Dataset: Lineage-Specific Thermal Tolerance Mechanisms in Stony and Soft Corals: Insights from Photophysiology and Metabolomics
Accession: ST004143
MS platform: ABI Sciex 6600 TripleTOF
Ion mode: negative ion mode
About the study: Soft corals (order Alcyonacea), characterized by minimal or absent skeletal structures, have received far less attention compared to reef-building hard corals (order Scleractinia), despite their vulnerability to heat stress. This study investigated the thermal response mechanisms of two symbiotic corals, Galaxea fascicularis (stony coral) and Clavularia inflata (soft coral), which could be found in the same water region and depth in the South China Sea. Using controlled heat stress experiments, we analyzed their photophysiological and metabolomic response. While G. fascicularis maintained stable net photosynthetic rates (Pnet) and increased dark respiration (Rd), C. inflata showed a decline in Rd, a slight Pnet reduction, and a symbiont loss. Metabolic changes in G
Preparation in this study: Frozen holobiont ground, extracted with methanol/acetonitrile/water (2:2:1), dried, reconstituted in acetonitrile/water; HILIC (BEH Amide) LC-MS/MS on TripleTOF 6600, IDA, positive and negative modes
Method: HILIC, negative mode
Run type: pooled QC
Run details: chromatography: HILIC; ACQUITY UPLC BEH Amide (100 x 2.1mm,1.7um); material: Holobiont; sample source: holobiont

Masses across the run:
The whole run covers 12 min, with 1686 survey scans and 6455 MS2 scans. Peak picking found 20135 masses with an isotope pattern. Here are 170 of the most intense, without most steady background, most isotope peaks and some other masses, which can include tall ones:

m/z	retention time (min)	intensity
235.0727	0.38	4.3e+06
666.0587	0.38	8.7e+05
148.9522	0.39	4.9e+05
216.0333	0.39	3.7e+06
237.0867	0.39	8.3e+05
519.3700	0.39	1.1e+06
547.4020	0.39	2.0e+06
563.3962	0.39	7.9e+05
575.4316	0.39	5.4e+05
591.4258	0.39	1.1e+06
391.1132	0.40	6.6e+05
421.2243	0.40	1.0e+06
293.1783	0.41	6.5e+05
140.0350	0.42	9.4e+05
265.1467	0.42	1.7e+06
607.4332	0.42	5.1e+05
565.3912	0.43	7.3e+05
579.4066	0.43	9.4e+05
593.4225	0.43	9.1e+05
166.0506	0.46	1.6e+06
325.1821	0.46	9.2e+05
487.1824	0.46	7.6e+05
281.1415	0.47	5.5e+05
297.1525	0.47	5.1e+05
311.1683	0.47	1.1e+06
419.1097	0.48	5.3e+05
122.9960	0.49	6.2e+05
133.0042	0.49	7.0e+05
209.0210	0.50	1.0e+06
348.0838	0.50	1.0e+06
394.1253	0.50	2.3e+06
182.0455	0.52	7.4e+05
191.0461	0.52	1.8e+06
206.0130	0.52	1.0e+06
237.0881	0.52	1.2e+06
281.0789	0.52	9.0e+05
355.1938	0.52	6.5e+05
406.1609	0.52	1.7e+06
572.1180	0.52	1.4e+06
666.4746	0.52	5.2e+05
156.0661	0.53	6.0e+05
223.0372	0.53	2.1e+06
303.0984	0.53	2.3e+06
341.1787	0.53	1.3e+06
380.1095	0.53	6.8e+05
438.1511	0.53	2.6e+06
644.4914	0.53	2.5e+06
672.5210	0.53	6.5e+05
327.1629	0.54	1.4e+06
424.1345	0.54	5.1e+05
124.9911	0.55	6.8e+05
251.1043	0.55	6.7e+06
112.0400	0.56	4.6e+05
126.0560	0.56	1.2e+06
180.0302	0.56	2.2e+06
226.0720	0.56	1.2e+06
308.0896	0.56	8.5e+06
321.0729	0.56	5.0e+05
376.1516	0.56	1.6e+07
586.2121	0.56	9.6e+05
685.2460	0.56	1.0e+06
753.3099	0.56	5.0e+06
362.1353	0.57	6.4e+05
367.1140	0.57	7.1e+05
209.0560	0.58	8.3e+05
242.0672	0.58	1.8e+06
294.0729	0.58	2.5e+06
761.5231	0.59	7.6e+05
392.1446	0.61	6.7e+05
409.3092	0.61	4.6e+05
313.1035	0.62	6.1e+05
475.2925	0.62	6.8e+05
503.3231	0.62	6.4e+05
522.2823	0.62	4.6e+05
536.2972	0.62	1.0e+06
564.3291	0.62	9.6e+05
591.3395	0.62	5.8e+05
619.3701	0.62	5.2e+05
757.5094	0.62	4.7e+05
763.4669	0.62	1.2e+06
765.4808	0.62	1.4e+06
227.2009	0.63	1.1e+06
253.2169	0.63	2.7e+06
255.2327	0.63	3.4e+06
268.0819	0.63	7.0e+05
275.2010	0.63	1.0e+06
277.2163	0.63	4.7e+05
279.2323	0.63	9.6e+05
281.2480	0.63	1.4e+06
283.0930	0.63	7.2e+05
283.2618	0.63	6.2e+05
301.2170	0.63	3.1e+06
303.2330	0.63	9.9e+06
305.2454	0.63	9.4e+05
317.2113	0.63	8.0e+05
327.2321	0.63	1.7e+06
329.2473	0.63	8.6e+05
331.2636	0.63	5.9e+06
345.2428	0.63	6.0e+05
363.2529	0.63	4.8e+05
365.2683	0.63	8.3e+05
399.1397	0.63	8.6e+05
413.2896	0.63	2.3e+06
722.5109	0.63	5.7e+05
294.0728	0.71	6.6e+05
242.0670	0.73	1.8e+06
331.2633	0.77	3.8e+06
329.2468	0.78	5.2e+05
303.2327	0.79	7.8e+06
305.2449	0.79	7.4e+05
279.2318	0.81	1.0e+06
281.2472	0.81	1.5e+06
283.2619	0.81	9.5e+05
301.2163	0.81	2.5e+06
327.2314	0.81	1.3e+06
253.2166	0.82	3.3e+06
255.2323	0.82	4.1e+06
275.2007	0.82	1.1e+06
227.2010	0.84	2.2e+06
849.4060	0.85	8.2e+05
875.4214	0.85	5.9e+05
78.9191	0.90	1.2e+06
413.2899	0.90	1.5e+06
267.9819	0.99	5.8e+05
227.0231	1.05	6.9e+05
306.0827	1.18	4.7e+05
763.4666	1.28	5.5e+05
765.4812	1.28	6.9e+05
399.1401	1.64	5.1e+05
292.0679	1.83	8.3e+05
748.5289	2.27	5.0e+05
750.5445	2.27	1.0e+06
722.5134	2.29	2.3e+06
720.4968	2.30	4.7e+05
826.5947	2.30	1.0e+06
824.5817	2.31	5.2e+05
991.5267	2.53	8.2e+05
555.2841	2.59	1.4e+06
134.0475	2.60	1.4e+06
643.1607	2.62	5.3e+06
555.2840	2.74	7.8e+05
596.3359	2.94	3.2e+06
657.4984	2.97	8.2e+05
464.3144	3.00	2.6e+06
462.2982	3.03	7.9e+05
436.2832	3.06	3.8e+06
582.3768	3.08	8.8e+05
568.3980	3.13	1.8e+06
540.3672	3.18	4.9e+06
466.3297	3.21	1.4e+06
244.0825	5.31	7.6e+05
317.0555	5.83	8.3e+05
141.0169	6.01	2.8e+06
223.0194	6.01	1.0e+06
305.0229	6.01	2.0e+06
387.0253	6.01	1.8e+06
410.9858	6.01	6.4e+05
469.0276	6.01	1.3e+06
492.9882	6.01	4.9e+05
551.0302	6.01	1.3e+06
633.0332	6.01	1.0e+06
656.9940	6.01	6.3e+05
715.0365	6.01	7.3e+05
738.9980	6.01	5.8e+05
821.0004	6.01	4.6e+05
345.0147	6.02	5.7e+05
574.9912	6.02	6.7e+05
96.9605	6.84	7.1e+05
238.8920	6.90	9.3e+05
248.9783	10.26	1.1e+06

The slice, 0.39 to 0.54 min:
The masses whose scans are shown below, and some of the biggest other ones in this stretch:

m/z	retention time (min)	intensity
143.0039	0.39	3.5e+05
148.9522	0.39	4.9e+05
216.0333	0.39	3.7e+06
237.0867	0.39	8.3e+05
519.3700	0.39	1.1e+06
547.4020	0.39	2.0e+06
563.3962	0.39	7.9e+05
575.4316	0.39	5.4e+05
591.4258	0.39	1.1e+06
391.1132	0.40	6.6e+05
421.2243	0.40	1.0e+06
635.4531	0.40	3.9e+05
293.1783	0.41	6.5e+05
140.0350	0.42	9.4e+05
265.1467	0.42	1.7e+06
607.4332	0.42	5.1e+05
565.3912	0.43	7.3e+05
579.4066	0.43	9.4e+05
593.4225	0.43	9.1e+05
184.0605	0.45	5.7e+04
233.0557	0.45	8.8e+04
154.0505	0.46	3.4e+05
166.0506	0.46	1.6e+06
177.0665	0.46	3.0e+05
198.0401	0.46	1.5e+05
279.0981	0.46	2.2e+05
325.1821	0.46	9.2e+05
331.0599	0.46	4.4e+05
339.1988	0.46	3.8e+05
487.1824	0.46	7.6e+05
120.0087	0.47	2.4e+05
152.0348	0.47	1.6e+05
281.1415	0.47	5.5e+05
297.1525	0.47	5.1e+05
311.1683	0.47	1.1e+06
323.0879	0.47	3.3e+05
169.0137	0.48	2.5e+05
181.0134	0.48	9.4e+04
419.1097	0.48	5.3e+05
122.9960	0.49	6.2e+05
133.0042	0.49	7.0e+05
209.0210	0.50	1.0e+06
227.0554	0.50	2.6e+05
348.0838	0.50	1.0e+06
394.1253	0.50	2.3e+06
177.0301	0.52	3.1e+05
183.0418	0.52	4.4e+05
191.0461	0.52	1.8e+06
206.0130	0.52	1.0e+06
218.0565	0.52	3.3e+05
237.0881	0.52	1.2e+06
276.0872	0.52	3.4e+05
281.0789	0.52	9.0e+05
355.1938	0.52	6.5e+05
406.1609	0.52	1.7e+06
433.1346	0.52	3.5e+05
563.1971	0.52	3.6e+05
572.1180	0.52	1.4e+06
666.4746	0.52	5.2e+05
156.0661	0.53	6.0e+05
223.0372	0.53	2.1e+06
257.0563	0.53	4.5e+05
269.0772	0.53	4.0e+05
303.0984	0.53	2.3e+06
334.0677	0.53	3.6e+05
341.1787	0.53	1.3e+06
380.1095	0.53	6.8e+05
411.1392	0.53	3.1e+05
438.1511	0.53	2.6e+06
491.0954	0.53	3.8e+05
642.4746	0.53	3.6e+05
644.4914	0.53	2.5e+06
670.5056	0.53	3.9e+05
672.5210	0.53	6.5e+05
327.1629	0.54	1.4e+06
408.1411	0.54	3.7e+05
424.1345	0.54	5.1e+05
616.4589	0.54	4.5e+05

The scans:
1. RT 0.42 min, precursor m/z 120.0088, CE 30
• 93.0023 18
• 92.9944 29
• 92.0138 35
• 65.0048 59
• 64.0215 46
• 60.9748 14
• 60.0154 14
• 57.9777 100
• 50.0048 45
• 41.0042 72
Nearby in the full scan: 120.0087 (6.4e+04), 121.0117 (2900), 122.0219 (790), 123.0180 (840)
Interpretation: Tentative composition C6H2NO2-. Another ion of the same compound would help confirm this.

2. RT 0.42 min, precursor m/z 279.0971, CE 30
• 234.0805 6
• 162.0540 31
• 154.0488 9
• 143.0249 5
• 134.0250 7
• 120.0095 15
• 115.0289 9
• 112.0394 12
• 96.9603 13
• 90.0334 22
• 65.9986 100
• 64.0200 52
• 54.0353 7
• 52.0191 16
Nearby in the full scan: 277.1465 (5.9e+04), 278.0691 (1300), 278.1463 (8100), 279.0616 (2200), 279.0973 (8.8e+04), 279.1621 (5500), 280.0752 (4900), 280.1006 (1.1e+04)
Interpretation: Ion C13H15N2O5-, likely [M-H]- of C13H16N2O5; structure open. Estimated probability 0.77.
Peak assignments:
  52.0191: C3H2N-
  54.0353: C3H4N-
  64.0200: C4H2N-
  65.9986: C3NO-
  112.0394: C5H6NO2-
  134.0250: C7H4NO2-

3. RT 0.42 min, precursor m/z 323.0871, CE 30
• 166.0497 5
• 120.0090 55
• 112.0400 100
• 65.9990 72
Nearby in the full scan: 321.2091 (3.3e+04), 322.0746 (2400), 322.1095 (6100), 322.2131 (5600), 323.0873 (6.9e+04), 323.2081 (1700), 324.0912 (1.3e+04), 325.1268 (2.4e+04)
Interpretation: Tentative composition C14H15N2O7-. Estimated probability 0.67.
Peak assignments:
  65.9990: C3NO-
  112.0400: C5H6NO2-
  166.0497: C8H8NO3-

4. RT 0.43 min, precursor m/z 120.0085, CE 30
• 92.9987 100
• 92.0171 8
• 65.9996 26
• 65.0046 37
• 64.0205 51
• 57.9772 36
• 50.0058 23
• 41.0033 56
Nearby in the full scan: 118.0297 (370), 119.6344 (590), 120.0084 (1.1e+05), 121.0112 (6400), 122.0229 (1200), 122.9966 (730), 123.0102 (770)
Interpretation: Appears at about the same time as scan 2, whose fragments include this mass, so it may be a piece broken off in the ion source. Without that clue: Ion C6H2NO2-, likely [M-H]- of C6H3NO2; structure open. Estimated probability 0.98.
Chance of each structure for C6H3NO2 [M-H]-:
  4-oxopyran-2-carbonitrile, N#Cc1cc(=O)cco1 (0.10)
  furan-2-carbonyl cyanide, N#CC(=O)c1ccco1 (0.05)
  N#Cc1cccc(=O)o1 (in silico) (0.04)
  N#CC1=CC(=O)CC1=O (in silico) (0.04)
  none of these (0.77)
Peak assignments:
  64.0205: C4H2N- (loss of C2O2)
  65.0046: C4HO- (loss of C2HNO)
  65.9996: C3NO- (loss of C3H2O)

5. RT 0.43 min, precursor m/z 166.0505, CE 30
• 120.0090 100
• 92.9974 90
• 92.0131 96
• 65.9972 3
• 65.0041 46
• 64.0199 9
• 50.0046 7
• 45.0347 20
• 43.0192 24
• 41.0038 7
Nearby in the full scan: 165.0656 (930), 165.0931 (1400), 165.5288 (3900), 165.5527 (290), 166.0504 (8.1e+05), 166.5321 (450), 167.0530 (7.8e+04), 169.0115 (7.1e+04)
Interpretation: Ion formula C8H8NO3-; adduct and structure open. Estimated probability 0.99.
Peak assignments:
  41.0038: C2HO-
  43.0192: C2H3O-
  45.0347: C2H5O-
  50.0046: C3N-
  64.0199: C4H2N-
  65.0041: C4HO-

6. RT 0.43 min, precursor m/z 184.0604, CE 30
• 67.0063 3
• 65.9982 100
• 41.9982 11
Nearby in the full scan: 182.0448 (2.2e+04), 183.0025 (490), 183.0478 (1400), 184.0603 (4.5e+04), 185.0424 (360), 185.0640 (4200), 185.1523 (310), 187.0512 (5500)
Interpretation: Ion formula C8H10NO4-; adduct and structure open. Estimated probability 0.98.
Peak assignments:
  41.9982: CNO-
  65.9982: C3NO-

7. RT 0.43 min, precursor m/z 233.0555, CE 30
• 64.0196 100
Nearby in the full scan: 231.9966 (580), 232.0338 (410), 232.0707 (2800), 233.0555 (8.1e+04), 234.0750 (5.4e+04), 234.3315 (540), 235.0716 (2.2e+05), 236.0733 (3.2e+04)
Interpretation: Tentative composition C11H9N2O4-. Another ion of the same compound would help confirm this. Estimated probability 0.88.
Peak assignments:
  64.0196: C4H2N-

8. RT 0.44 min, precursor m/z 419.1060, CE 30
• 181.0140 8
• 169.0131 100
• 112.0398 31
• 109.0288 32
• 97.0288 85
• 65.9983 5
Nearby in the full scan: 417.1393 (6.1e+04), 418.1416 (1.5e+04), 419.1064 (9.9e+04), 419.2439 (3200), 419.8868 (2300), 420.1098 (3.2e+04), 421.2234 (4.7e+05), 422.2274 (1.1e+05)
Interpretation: Formula candidates: C14H19N4O11-, score 0.19; C12H24N2O12P-, score 0.09. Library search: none.

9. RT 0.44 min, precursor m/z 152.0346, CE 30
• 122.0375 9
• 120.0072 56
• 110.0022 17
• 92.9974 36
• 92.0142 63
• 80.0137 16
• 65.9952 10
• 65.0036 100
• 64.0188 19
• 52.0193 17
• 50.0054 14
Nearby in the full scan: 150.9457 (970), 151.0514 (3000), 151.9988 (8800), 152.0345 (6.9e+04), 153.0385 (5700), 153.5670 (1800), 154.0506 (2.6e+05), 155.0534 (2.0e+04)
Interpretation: Ion formula C7H6NO3-; adduct and structure open. Estimated probability 1.00.
Peak assignments:
  52.0193: C3H2N-
  64.0188: C4H2N- (loss of C3H4O3)
  65.0036: C4HO- (loss of C3H5NO2)
  80.0137: C4H2NO- (loss of C3H4O2)

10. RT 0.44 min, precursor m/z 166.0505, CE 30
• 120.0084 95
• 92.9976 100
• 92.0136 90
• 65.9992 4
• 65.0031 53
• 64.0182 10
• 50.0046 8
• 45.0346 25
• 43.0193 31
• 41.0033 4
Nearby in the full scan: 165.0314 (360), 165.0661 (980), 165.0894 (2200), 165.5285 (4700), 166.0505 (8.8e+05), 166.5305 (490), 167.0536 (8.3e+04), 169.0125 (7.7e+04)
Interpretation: Ion formula C8H8NO3-; adduct and structure open. Estimated probability 0.99.
Peak assignments:
  43.0193: C2H3O-
  45.0346: C2H5O-
  50.0046: C3N-
  64.0182: C4H2N-
  65.0031: C4HO-

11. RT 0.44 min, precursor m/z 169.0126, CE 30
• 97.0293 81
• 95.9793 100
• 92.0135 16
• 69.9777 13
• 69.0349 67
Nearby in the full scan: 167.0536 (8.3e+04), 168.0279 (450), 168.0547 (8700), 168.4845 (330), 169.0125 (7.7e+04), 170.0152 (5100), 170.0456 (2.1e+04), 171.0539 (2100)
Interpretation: Ion C7H5O5-, likely [M-H]- of C7H6O5; structure open. A better scan would help confirm this. Estimated probability 0.85.
Chance of each structure for C7H6O5 [M-H]-:
  6-oxohepta-2,4-dienedioic acid, O=C(O)C=CC=CC(=O)C(=O)O (0.29)
  3-formylhexa-2,4-dienedioic acid, O=CC(C=CC(=O)O)=CC(=O)O (0.12)
  4-hydroxy-3,5-dioxocyclohexene-1-carboxylic acid, O=C(O)C1=CC(=O)C(O)C(=O)C1 (0.06)
  none of these (0.53)
Peak assignments:
  69.0349: C4H5O- (loss of C3O4)
  97.0293: C5H5O2- (loss of C2O3)

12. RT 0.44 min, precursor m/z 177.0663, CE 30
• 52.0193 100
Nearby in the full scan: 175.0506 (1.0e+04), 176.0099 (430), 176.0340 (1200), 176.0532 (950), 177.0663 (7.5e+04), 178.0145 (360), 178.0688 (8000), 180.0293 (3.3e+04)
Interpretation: Tentative composition C9H9N2O2-. Estimated probability 0.68.
Peak assignments:
  52.0193: C3H2N-

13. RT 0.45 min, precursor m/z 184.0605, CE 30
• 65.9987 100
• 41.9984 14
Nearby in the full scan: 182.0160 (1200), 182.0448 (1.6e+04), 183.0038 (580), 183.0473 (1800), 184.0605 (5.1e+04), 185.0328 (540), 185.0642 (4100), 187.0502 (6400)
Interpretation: Ion formula C8H10NO4-; adduct and structure open. Estimated probability 0.98.
Peak assignments:
  41.9984: CNO-
  65.9987: C3NO-

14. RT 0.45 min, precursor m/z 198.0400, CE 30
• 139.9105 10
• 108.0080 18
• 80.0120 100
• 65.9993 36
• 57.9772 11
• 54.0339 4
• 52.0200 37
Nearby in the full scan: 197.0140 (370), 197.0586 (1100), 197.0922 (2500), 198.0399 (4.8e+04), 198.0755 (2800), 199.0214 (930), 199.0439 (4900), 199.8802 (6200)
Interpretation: Ion formula C8H8NO5-; adduct and structure open. Estimated probability 0.97.
Peak assignments:
  52.0200: C3H2N-
  54.0339: C3H4N-
  65.9993: C3NO-

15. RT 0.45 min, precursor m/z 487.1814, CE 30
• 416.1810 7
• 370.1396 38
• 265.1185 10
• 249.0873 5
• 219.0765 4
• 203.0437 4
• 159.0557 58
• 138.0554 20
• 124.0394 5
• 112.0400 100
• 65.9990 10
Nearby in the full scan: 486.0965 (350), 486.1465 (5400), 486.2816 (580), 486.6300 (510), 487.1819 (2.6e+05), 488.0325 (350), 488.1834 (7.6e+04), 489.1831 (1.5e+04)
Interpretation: Formula candidates: C23H27N4O8-, score 0.11. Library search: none.

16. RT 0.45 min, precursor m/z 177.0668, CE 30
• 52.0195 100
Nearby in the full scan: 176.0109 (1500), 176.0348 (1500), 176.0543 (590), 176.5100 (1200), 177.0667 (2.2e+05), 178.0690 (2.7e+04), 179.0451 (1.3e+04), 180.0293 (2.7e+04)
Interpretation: Ion formula C9H9N2O2-; adduct and structure open. Another ion of the same compound would help confirm this. Estimated probability 0.96.
Peak assignments:
  52.0195: C3H2N-

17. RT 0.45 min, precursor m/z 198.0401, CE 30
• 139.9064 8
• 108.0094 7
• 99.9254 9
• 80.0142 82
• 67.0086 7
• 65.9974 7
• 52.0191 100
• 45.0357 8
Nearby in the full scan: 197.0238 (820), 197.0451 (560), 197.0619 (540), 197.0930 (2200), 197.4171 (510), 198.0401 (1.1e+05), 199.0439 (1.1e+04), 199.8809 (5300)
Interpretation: Ion formula C8H8NO5-; adduct and structure open. Estimated probability 0.97.
Peak assignments:
  45.0357: C2H5O-
  52.0191: C3H2N-
  65.9974: C3NO-
  80.0142: C4H2NO-

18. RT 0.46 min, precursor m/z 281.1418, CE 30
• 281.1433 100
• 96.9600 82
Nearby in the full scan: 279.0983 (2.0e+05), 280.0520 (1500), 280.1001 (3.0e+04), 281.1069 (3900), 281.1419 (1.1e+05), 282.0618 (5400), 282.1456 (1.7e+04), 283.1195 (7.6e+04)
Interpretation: Ion C12H25O5S-, likely [M-H]- of C12H26O5S; structure open. Estimated probability 0.99. Class: Organic sulfuric acids and derivatives.
Chance of each structure for C12H26O5S [M-H]-:
  12-hydroxydodecyl hydrogen sulfate, O=S(=O)(O)OCCCCCCCCCCCCO (0.12)
  2-hydroxydodecyl hydrogen sulfate, CCCCCCCCCCC(O)COS(=O)(=O)O (0.06)
  none of these (0.82)
Peak assignments:
  96.9600: HO4S-
  281.1433: precursor

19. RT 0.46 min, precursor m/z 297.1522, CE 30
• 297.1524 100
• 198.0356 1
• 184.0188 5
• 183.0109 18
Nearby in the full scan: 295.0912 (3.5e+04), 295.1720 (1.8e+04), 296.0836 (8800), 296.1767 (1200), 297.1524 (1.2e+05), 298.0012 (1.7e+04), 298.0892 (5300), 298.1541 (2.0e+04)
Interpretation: Ion C16H25O3S-, likely [M-H]- of C16H26O3S; structure open. Estimated probability 1.00. Class: Benzene and substituted derivatives.
Chance of each structure for C16H26O3S [M-H]-:
  4-decan-3-ylbenzenesulfonic acid, CCCCCCCC(CC)c1ccc(S(=O)(=O)O)cc1 (0.19)
  4-decan-2-ylbenzenesulfonic acid, CCCCCCCCC(C)c1ccc(S(=O)(=O)O)cc1 (0.07)
  4-decylbenzenesulfonic acid, CCCCCCCCCCc1ccc(S(=O)(=O)O)cc1 (0.05)
  4-decan-5-ylbenzenesulfonic acid, CCCCCC(CCCC)c1ccc(S(=O)(=O)O)cc1 (0.04)
  C10-LAS, CCCCCCC(CCC)c1ccc(S(=O)(=O)O)cc1 (0.04)
  none of these (0.61)
Peak assignments:
  183.0109: C8H7O3S-
  297.1524: precursor

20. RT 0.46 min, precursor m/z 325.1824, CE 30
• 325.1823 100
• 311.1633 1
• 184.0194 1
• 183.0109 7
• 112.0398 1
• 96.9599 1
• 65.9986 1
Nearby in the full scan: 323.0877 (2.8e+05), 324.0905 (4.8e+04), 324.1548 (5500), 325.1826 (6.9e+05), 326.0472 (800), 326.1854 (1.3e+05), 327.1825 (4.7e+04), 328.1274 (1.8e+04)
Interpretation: Ion C18H29O3S-, likely [M-H]- of C18H30O3S; structure open. Estimated probability 0.93. Class: Benzene and substituted derivatives. A better scan would help confirm this.
Chance of each structure for C18H30O3S [M-H]-:
  4-dodecan-3-ylbenzenesulfonic acid, CCCCCCCCCC(CC)c1ccc(S(=O)(=O)O)cc1 (0.16)
  4-dodecan-6-ylbenzenesulfonic acid, CCCCCCC(CCCCC)c1ccc(S(=O)(=O)O)cc1 (0.11)
  4-dodecan-2-ylbenzenesulfonic acid, CCCCCCCCCCC(C)c1ccc(S(=O)(=O)O)cc1 (0.06)
  Dodecylbenzenesulfonic acid, CCCCCCCCCCCCc1ccc(S(=O)(=O)O)cc1 (0.05)
  none of these (0.62)
Peak assignments:
  183.0109: C8H7O3S-
  325.1823: precursor

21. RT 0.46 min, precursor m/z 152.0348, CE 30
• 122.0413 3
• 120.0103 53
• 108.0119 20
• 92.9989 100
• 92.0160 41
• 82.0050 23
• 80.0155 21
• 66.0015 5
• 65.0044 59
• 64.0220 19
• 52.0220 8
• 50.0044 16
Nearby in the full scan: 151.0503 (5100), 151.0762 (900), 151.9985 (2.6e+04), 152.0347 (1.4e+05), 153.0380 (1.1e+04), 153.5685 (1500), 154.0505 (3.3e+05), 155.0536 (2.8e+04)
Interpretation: Ion formula C7H6NO3-; adduct and structure open. Estimated probability 1.00.
Peak assignments:
  50.0044: C3N-
  65.0044: C4HO- (loss of C3H5NO2)
  80.0155: C4H2NO- (loss of C3H4O2)

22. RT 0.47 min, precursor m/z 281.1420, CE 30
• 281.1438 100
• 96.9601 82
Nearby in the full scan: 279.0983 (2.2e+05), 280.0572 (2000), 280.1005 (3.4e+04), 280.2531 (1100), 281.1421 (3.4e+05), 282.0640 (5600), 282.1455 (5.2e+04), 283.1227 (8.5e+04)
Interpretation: Ion C12H25O5S-, likely [M-H]- of C12H26O5S; structure open. Estimated probability 0.99. Class: Organic sulfuric acids and derivatives.
Chance of each structure for C12H26O5S [M-H]-:
  12-hydroxydodecyl hydrogen sulfate, O=S(=O)(O)OCCCCCCCCCCCCO (0.12)
  2-hydroxydodecyl hydrogen sulfate, CCCCCCCCCCC(O)COS(=O)(=O)O (0.06)
  none of these (0.82)
Peak assignments:
  96.9601: HO4S-
  281.1438: precursor

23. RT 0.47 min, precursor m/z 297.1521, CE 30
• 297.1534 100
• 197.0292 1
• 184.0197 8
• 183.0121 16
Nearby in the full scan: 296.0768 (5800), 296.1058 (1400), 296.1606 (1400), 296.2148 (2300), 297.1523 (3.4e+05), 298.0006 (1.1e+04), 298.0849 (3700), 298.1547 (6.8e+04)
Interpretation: Ion C16H25O3S-, likely [M-H]- of C16H26O3S; structure open. Estimated probability 0.99. Class: Benzene and substituted derivatives.
Chance of each structure for C16H26O3S [M-H]-:
  4-decan-3-ylbenzenesulfonic acid, CCCCCCCC(CC)c1ccc(S(=O)(=O)O)cc1 (0.19)
  4-decan-2-ylbenzenesulfonic acid, CCCCCCCCC(C)c1ccc(S(=O)(=O)O)cc1 (0.07)
  4-decylbenzenesulfonic acid, CCCCCCCCCCc1ccc(S(=O)(=O)O)cc1 (0.05)
  4-decan-5-ylbenzenesulfonic acid, CCCCCC(CCCC)c1ccc(S(=O)(=O)O)cc1 (0.04)
  C10-LAS, CCCCCCC(CCC)c1ccc(S(=O)(=O)O)cc1 (0.04)
  none of these (0.61)
Peak assignments:
  183.0121: C8H7O3S-
  297.1534: precursor

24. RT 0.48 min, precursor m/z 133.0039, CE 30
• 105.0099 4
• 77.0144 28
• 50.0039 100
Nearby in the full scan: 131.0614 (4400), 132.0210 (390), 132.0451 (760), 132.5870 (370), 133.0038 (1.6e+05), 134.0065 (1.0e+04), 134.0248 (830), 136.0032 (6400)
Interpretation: Ion C6HN2O2-, likely [M-H]- of C6H2N2O2; structure open. Estimated probability 0.96.
Peak assignments:
  50.0039: C3N- (loss of C3HNO2)
  77.0144: C4HN2- (loss of C2O2)

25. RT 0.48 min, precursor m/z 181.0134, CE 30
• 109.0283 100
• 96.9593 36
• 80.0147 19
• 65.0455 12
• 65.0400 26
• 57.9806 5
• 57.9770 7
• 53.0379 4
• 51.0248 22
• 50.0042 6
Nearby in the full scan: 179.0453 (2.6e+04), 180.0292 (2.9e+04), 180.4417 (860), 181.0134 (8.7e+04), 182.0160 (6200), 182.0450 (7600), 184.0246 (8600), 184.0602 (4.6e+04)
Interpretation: Ion C8H5O5-, likely [M-H]- of C8H6O5; structure open. Estimated probability 0.98.
Peak assignments:
  51.0248: C4H3-
  65.0400: C5H5-
  109.0283: C6H5O2- (loss of C2O3)

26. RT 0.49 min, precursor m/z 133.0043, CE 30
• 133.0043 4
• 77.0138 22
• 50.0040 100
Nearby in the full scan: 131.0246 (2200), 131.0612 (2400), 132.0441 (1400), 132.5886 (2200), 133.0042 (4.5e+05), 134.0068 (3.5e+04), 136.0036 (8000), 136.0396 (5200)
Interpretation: Ion C6HN2O2-, likely [M-H]- of C6H2N2O2; structure open. Estimated probability 0.96.
Peak assignments:
  50.0040: C3N- (loss of C3HNO2)
  77.0138: C4HN2- (loss of C2O2)
  133.0043: precursor

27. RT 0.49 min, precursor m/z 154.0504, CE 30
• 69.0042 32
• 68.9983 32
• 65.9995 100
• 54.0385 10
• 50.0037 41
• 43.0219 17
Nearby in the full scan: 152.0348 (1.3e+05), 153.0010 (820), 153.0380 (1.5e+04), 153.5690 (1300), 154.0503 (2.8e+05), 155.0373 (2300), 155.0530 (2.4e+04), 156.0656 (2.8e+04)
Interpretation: Ion C7H8NO3-, likely [M-H]- of C7H9NO3; structure open. Estimated probability 0.90.
Chance of each structure for C7H9NO3 [M-H]-:
  ethyl 2-cyanoacetoacetate, CCOC(=O)C(C#N)C(C)=O (0.11)
  4-butylidene-1,2-oxazolidine-3,5-dione, CCCC=C1C(=O)NOC1=O (0.04)
  4-butan-2-ylidene-1,3-oxazolidine-2,5-dione, CCC(C)=C1NC(=O)OC1=O (0.04)
  none of these (0.81)
Peak assignments:
  50.0037: C3N-
  65.9995: C3NO- (loss of C4H8O2)
  68.9983: C3HO2- (loss of C4H7NO)

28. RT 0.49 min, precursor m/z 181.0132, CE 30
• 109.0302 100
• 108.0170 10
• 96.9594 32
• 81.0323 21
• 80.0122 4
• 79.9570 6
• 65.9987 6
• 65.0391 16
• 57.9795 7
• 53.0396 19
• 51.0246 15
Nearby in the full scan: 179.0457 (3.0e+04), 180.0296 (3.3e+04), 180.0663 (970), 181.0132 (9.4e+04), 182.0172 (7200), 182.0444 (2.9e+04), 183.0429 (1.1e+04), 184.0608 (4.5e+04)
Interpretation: Ion C8H5O5-, likely [M-H]- of C8H6O5; structure open. Estimated probability 0.96.
Peak assignments:
  51.0246: C4H3-
  65.0391: C5H5-
  109.0302: C6H5O2- (loss of C2O3)

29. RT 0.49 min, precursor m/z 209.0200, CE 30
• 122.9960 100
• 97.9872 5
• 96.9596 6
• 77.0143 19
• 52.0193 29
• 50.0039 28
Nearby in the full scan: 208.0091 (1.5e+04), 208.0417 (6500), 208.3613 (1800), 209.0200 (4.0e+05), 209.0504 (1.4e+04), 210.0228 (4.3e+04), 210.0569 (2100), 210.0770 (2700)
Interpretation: Level 4: C8H6N2O5 | [M-H]-.
Peak assignments:
  50.0039: C3N-
  52.0193: C3H2N-
  77.0143: C4HN2-
  97.9872: C3NO3-

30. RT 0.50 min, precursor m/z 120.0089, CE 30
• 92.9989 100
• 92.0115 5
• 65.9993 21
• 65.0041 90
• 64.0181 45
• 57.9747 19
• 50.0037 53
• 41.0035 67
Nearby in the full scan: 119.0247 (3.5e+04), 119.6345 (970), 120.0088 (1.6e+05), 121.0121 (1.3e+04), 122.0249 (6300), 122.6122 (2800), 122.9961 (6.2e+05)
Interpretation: Appears at about the same time as scan 2, whose fragments include this mass, so it may be a piece broken off in the ion source. Without that clue: Ion C6H2NO2-, likely [M-H]- of C6H3NO2; structure open. Estimated probability 0.98.
Chance of each structure for C6H3NO2 [M-H]-:
  4-oxopyran-2-carbonitrile, N#Cc1cc(=O)cco1 (0.10)
  furan-2-carbonyl cyanide, N#CC(=O)c1ccco1 (0.05)
  N#Cc1cccc(=O)o1 (in silico) (0.04)
  N#CC1=CC(=O)CC1=O (in silico) (0.04)
  none of these (0.77)
Peak assignments:
  50.0037: C3N- (loss of C3H2O2)
  64.0181: C4H2N- (loss of C2O2)
  65.0041: C4HO- (loss of C2HNO)
  65.9993: C3NO- (loss of C3H2O)

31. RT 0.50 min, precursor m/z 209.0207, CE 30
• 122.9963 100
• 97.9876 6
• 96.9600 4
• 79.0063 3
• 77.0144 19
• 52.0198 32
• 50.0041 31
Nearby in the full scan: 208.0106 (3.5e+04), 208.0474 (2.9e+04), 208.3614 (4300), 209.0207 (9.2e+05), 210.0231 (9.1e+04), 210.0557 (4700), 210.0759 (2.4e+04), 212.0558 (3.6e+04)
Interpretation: Ion C8H5N2O5-; neutral C8H6N2O5, RDBE 7; structure open.
Peak assignments:
  50.0041: C3N-
  52.0198: C3H2N-
  77.0144: C4HN2-
  97.9876: C3NO3-

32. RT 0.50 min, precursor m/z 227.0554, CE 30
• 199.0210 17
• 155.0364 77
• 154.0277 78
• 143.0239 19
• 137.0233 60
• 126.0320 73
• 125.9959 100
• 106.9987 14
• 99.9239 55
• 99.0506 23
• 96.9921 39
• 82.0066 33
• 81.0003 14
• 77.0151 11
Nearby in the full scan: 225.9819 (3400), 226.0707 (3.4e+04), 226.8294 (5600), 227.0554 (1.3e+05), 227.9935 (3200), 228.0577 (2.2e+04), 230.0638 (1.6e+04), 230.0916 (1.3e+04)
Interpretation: Ion formula C10H11O6-; adduct and structure open. Estimated probability 0.99.
Peak assignments:
  96.9921: C4HO3-
  106.9987: C2H3O5-
  137.0233: C7H5O3- (loss of C3H6O3)
  155.0364: C7H7O4- (loss of C3H4O2)

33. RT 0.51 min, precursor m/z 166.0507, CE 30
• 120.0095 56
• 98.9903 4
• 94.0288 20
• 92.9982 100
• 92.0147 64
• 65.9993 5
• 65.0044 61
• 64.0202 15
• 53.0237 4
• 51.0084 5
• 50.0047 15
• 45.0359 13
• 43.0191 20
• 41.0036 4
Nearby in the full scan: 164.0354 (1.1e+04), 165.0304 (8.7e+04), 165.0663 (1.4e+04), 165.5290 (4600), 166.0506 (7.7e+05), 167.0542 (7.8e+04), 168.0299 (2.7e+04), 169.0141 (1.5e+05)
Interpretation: Ion formula C8H8NO3-; adduct and structure open. Estimated probability 0.99.
Peak assignments:
  41.0036: C2HO-
  43.0191: C2H3O-
  45.0359: C2H5O-
  50.0047: C3N-
  64.0202: C4H2N-
  65.0044: C4HO-
  65.9993: C3NO-
  94.0288: C5H4NO- (loss of C3H4O2)

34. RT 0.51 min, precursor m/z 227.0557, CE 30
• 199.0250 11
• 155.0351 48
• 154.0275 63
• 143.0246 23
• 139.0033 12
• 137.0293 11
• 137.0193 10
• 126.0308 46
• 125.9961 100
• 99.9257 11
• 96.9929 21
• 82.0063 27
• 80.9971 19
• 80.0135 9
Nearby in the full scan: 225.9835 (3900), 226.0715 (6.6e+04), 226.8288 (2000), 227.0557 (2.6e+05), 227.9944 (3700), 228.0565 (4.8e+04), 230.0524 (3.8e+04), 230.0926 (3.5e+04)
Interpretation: Ion formula C10H11O6-; adduct and structure open. Estimated probability 0.99.
Peak assignments:
  80.9971: C4HO2-
  96.9929: C4HO3-
  155.0351: C7H7O4- (loss of C3H4O2)
  199.0250: C8H7O6- (loss of C2H4)

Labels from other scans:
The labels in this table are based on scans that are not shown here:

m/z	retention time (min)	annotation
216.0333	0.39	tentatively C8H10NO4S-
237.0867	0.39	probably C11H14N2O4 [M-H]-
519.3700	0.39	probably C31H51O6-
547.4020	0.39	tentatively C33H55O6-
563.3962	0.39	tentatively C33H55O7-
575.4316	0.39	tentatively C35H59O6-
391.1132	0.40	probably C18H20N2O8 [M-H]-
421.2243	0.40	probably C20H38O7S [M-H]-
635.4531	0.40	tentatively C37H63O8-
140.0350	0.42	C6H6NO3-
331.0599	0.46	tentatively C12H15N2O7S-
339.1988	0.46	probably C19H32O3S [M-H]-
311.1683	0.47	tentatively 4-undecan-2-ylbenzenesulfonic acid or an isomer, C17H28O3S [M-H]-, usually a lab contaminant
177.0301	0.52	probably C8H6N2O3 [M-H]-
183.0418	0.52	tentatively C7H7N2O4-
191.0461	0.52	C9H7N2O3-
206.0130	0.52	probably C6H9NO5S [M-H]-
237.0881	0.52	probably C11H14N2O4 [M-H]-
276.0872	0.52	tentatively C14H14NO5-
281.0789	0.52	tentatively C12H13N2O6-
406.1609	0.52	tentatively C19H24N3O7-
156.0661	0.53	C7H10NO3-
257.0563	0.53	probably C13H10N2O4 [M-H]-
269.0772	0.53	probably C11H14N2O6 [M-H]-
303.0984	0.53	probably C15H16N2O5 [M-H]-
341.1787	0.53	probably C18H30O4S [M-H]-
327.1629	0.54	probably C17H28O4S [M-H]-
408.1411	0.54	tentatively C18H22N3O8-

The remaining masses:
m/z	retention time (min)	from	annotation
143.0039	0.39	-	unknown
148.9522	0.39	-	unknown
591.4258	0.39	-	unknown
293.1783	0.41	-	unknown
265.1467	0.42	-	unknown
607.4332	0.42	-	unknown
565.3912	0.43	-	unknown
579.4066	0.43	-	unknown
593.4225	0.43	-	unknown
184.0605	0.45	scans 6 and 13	C8H10NO4-
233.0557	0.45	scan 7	tentatively C11H9N2O4-
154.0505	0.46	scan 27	probably C7H9NO3 [M-H]-
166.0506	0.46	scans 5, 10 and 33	C8H8NO3-
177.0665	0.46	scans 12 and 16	tentatively C9H9N2O2-
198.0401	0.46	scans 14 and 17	C8H8NO5-
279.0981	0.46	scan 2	probably C13H16N2O5 [M-H]-
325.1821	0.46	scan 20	probably C18H30O3S [M-H]-
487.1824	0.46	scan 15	unknown
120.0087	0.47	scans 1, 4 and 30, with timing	C6H2NO2-, probably an in-source fragment of the molecule that gives 279.0981 (C13H16N2O5)
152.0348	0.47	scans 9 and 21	C7H6NO3-
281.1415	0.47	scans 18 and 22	probably C12H26O5S [M-H]-
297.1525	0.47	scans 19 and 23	probably C16H26O3S [M-H]-
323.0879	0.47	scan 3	tentatively C14H15N2O7-
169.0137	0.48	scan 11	probably C7H6O5 [M-H]-
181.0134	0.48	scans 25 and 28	probably C8H6O5 [M-H]-
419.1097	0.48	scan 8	unknown
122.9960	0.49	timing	probably an in-source fragment of the molecule that gives 209.0210 (C8H6N2O5)
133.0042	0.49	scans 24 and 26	probably C6H2N2O2 [M-H]-
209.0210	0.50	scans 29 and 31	probably C8H6N2O5 [M-H]-
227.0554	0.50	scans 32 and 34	C10H11O6-
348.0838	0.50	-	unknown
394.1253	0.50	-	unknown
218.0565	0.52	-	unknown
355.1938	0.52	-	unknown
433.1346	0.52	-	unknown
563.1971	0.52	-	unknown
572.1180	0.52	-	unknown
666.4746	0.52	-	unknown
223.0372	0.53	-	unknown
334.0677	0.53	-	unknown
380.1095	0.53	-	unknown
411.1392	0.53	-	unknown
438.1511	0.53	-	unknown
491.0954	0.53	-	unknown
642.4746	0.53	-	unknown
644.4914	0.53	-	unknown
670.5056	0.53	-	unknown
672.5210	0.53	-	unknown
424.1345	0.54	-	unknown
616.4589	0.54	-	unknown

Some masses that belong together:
- At 0.46 min, 2 masses probably come from one molecule, C13H16N2O5: 279.0981 [M-H]- and 120.0087 fragment.
- At 0.50 min, 2 masses probably come from one molecule, C8H6N2O5: 209.0210 [M-H]- and 122.9960 fragment.